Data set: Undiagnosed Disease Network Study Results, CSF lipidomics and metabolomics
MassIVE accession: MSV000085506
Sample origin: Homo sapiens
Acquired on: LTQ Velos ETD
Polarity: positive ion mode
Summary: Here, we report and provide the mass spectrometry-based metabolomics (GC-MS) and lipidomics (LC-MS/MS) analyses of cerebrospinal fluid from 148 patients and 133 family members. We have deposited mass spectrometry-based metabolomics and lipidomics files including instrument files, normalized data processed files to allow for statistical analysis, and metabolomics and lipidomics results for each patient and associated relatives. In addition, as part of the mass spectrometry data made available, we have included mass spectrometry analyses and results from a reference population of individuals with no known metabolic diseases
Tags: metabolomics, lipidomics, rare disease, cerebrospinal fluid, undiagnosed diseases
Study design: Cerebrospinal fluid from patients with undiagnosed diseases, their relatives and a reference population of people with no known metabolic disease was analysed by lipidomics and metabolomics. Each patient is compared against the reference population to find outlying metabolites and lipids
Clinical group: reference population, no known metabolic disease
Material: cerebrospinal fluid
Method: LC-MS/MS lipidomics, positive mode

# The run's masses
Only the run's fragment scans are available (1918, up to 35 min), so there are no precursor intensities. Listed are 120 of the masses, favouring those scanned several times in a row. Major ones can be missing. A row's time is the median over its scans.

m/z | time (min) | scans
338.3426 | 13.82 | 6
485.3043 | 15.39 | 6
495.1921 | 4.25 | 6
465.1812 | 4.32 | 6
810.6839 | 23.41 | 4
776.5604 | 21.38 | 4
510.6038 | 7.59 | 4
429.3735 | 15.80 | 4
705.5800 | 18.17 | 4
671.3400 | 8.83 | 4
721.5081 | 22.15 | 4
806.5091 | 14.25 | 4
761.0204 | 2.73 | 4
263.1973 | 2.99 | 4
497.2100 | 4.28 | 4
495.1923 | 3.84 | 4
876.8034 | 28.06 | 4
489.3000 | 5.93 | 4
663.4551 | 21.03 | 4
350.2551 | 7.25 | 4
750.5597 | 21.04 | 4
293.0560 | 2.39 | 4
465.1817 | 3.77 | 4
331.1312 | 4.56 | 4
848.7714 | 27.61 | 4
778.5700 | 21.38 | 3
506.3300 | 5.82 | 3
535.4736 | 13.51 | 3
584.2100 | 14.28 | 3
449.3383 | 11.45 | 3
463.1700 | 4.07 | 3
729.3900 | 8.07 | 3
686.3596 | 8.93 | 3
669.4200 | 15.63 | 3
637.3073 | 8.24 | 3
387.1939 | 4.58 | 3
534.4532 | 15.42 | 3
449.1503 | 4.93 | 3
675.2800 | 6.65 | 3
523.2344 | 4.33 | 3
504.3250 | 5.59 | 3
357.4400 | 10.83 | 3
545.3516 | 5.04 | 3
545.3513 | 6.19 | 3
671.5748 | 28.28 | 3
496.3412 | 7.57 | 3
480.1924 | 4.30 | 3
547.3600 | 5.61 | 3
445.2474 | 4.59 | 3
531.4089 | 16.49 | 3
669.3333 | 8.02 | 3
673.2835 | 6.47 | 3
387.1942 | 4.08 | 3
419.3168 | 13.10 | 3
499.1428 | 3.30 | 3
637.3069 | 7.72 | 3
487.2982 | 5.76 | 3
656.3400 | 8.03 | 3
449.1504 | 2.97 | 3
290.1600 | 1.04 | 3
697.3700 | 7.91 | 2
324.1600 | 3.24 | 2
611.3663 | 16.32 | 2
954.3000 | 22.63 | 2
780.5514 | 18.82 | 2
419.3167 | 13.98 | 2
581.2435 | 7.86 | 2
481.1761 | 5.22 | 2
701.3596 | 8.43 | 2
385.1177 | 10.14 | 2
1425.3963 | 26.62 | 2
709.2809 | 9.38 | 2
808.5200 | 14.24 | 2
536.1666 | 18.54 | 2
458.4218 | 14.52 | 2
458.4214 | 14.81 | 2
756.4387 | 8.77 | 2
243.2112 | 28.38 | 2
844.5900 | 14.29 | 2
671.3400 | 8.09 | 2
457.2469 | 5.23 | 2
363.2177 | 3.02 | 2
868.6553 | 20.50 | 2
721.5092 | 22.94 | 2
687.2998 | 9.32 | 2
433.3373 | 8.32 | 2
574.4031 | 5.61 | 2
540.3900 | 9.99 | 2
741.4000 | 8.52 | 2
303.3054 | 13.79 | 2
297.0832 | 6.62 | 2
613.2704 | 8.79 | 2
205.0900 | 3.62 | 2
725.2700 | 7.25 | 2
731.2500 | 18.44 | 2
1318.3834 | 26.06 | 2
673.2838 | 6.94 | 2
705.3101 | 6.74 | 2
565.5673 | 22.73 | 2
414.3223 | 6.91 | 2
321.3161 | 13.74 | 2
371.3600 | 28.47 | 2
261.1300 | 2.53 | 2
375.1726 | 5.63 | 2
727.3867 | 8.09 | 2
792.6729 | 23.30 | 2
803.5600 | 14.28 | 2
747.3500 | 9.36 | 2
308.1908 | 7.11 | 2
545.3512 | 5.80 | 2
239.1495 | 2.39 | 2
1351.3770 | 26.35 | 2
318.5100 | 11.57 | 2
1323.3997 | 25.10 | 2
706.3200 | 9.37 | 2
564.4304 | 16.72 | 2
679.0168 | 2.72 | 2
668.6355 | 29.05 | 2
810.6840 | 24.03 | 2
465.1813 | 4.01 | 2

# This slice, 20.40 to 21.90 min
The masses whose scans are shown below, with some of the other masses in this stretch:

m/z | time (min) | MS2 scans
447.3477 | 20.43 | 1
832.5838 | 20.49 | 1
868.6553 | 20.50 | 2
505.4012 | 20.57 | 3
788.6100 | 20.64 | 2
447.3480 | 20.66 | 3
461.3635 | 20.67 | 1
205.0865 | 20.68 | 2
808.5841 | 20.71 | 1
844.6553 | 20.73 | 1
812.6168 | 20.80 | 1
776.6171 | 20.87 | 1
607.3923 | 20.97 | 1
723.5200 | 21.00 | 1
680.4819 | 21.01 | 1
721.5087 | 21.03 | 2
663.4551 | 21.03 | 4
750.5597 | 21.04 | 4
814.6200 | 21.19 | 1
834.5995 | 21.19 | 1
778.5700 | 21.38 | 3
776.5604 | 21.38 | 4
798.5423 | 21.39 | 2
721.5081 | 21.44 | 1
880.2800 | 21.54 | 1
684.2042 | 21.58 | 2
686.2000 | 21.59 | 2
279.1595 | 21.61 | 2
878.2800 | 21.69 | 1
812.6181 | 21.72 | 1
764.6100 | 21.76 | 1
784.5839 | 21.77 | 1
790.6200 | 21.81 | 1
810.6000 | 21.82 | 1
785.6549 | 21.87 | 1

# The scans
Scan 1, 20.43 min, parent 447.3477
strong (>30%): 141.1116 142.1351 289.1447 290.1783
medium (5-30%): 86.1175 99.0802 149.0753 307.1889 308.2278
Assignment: Ion formula probably C28H47O4+. Much of the strong signal is not assigned to this ion.

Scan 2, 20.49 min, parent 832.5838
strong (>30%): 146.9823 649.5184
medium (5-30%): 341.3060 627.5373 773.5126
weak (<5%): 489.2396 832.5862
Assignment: Tentatively the lipid PC 38:4 (C46H84NO8P, [M+Na]+).
Fragment ions:
  146.9823 = C2H5NaO4P+
  341.3060 = C21H41O3+
  489.2396 = C25H39NaO6P+
  627.5373 = C41H71O4+
  773.5126 = C43H75NaO8P+
  832.5862 = C46H84NNaO8P+ precursor

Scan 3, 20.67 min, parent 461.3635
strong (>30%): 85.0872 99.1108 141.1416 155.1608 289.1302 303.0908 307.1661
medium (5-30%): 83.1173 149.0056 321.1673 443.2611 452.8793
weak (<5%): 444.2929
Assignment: Ion formula C29H49O4+; adduct and structure open. This scan alone may not settle the call. Much of the strong signal is not assigned to this ion.

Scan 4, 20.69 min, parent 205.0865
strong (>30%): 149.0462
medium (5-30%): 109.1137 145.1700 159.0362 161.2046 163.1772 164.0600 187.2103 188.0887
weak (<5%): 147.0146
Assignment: Ion formula probably C12H13O3+. This scan alone may not settle the call. Much of the strong signal is not assigned to this ion.

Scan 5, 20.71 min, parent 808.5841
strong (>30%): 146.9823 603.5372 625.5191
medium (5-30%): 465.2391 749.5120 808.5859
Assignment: Ion formula C44H84NNaO8P+; adduct and structure open. Class: Glycerophospholipids.
Fragment ions:
  146.9823 = C2H5NaO4P+
  465.2391 = C23H39NaO6P+
  603.5372 = C39H71O4+
  749.5120 = C41H75NaO8P+
  808.5859 = C44H84NNaO8P+ precursor

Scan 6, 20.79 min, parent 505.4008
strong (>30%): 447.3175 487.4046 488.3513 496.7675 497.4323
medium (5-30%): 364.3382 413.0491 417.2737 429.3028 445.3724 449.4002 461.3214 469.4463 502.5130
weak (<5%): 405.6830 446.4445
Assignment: Ion formula probably C30H53N2O4+. This scan alone may not settle the call.

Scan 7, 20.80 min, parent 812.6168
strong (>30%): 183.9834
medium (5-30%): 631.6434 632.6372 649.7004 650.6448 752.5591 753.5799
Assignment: Ion formula probably C46H87NO8P+. This scan alone may not settle the call. Much of the strong signal is not assigned to this ion.

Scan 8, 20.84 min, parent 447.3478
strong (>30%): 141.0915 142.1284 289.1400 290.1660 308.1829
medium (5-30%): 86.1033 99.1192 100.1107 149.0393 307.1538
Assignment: Ion formula probably C28H47O4+. This scan alone may not settle the call. Much of the strong signal is not assigned to this ion.

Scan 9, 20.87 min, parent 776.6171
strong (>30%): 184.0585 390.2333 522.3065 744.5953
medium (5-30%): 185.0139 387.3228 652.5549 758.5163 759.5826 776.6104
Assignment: Ion formula probably C43H87NO8P+. This scan alone may not settle the call.

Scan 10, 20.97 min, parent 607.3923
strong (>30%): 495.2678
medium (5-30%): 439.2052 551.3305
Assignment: C38H56O4P+; most likely C38H55O4P as [M+H]+. No structure assigned. Class: Organic phosphoric acids and derivatives.
Fragment ions:
  439.2052 = C26H32O4P+
  495.2678 = C30H40O4P+
  551.3305 = C34H48O4P+
Chance of each structure for C38H55O4P [M+H]+:
  CC(C)(C)c1ccc(OP(=O)(Oc2ccc(C(C)(C)C)cc2C(C)(C)C)Oc2ccc(C(C)(C)C)cc2C(C)(C)C)cc1 (in silico) (16%)
  (2-tert-butylphenyl) bis(2,4-ditert-butylphenyl) phosphate, CC(C)(C)c1ccc(OP(=O)(Oc2ccccc2C(C)(C)C)Oc2ccc(C(C)(C)C)cc2C(C)(C)C)c(C(C)(C)C)c1 (4%)
  other (80%)

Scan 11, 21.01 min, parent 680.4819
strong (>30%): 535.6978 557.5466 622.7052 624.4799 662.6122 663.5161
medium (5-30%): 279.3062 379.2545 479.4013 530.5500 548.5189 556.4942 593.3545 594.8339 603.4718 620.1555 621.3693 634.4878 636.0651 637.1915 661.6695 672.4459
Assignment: Ion formula probably C42H67NO4P+. This ion alone may not settle the call.

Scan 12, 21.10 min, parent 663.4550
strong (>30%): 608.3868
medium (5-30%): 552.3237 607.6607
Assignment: Ion formula C42H64O4P+; adduct and structure open. This scan alone may not settle the call. Much of the strong signal is not assigned to this ion.

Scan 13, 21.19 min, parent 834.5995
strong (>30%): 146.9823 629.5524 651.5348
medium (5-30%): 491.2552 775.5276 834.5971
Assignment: Ion formula probably C46H86NNaO8P+. Class: Glycerophospholipids.
Fragment ions:
  146.9823 = C2H5NaO4P+
  491.2552 = C25H41NaO6P+
  775.5276 = C43H77NaO8P+
  834.5971 = C46H86NNaO8P+ precursor

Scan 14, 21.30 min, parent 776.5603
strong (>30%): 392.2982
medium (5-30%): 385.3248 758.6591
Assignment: Ion formula probably C45H79NO7P+. This scan alone may not settle the call.

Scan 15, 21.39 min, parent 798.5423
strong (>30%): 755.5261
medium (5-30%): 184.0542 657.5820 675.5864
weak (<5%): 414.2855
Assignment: C45H78NNaO7P+; most likely C45H78NO7P as [M+Na]+. No structure assigned. Class: Glycerophospholipids. This scan alone may not settle the call.

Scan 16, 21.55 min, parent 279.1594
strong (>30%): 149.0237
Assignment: C16H23O4+; most likely C16H22O4 as [M+H]+. No structure assigned. Class: Benzene and substituted derivatives.
Fragment ions:
  149.0237 = C8H5O3+

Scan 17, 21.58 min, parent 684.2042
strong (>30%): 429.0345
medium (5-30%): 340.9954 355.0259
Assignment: Likely siloxane background ion. This scan alone may not settle the call.

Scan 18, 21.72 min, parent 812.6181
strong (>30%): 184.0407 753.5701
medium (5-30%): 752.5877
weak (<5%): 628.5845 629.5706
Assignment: Probably PC 38:3, C46H86NO8P, as [M+H]+.
Fragment ions:
  184.0407 = C11H6NO2+
  628.5845 = C45H74N+
  753.5701 = C43H80NO7P+•

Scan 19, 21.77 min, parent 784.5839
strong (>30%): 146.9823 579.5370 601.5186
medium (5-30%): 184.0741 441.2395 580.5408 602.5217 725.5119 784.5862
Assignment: Ion formula probably C42H84NNaO8P+. Class: Glycerophospholipids.
Fragment ions:
  146.9823 = C2H5NaO4P+
  441.2395 = C21H39NaO6P+
  579.5370 = C37H71O4+
  725.5119 = C39H75NaO8P+
  784.5862 = C42H84NNaO8P+ precursor

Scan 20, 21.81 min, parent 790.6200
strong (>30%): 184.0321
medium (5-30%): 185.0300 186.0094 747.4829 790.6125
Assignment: Ion formula probably C47H84NO8+.
Fragment ions:
  185.0300 = C4H9O8+
  790.6125 = C47H84NO8+ precursor

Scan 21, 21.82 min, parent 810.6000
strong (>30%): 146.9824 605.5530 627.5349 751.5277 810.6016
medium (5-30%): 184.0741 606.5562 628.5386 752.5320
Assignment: Ion formula C44H86NNaO8P+; adduct and structure open. Class: Glycerophospholipids.
Fragment ions:
  146.9824 = C2H5NaO4P+
  605.5530 = C39H73O4+
  751.5277 = C41H77NaO8P+
  810.6016 = C44H86NNaO8P+ precursor

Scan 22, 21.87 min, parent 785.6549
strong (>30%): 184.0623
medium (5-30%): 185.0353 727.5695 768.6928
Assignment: C45H90N2O6P+; most likely C45H89N2O6P as [M+H]+. No structure assigned. Class: Sphingolipids. This scan alone may not settle the call.

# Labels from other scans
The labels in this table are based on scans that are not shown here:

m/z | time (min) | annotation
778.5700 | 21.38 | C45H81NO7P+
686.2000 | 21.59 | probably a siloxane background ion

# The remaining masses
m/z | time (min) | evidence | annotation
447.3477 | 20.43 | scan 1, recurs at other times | tentatively C28H47O4+ (the spectrum may be mixed) (perhaps background, or a peak's tail)
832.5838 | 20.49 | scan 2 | tentatively PC 38:4, C46H84NO8P [M+Na]+
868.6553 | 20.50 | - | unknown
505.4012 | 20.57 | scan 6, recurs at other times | tentatively C30H53N2O4+ (perhaps background, or a peak's tail)
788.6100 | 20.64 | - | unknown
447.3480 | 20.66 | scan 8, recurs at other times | tentatively C28H47O4+ (the spectrum may be mixed) (perhaps background, or a peak's tail)
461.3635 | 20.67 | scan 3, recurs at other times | probably C29H49O4+ (the spectrum may be mixed) (perhaps background, or a peak's tail)
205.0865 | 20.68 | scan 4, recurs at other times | tentatively C12H13O3+ (the spectrum may be mixed) (perhaps background, or a peak's tail)
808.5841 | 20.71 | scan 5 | C44H84NNaO8P+
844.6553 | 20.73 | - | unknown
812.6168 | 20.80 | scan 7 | tentatively C46H87NO8P+ (the spectrum may be mixed)
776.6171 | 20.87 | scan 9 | tentatively C43H87NO8P+
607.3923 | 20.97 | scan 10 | probably C38H55O4P [M+H]+
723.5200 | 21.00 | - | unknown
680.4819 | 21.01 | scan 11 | tentatively C42H67NO4P+
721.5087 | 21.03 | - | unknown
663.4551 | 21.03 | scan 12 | probably C42H64O4P+ (the spectrum may be mixed)
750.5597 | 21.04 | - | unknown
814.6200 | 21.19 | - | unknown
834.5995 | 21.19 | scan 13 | tentatively C46H86NNaO8P+
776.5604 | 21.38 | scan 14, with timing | probably [M+H]+ of the molecule that gives 798.5423 (C45H78NO7P)
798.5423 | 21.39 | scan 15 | probably C45H78NO7P [M+Na]+
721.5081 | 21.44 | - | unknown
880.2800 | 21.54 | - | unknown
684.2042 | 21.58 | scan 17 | probably a siloxane background ion
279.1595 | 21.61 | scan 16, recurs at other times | probably C16H22O4 [M+H]+ (perhaps background, or a peak's tail)
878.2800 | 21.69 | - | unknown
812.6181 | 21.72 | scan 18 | likely PC 38:3, C46H86NO8P [M+H]+
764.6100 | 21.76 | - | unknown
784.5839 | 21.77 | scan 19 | tentatively C42H84NNaO8P+
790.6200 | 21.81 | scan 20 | tentatively C47H84NO8+
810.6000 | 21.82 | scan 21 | C44H86NNaO8P+
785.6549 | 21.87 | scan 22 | probably C45H89N2O6P [M+H]+

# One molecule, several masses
- At 21.39 min, 2 masses probably come from one molecule, C45H78NO7P: 798.5423 [M+Na]+ and 776.5604 [M+H]+.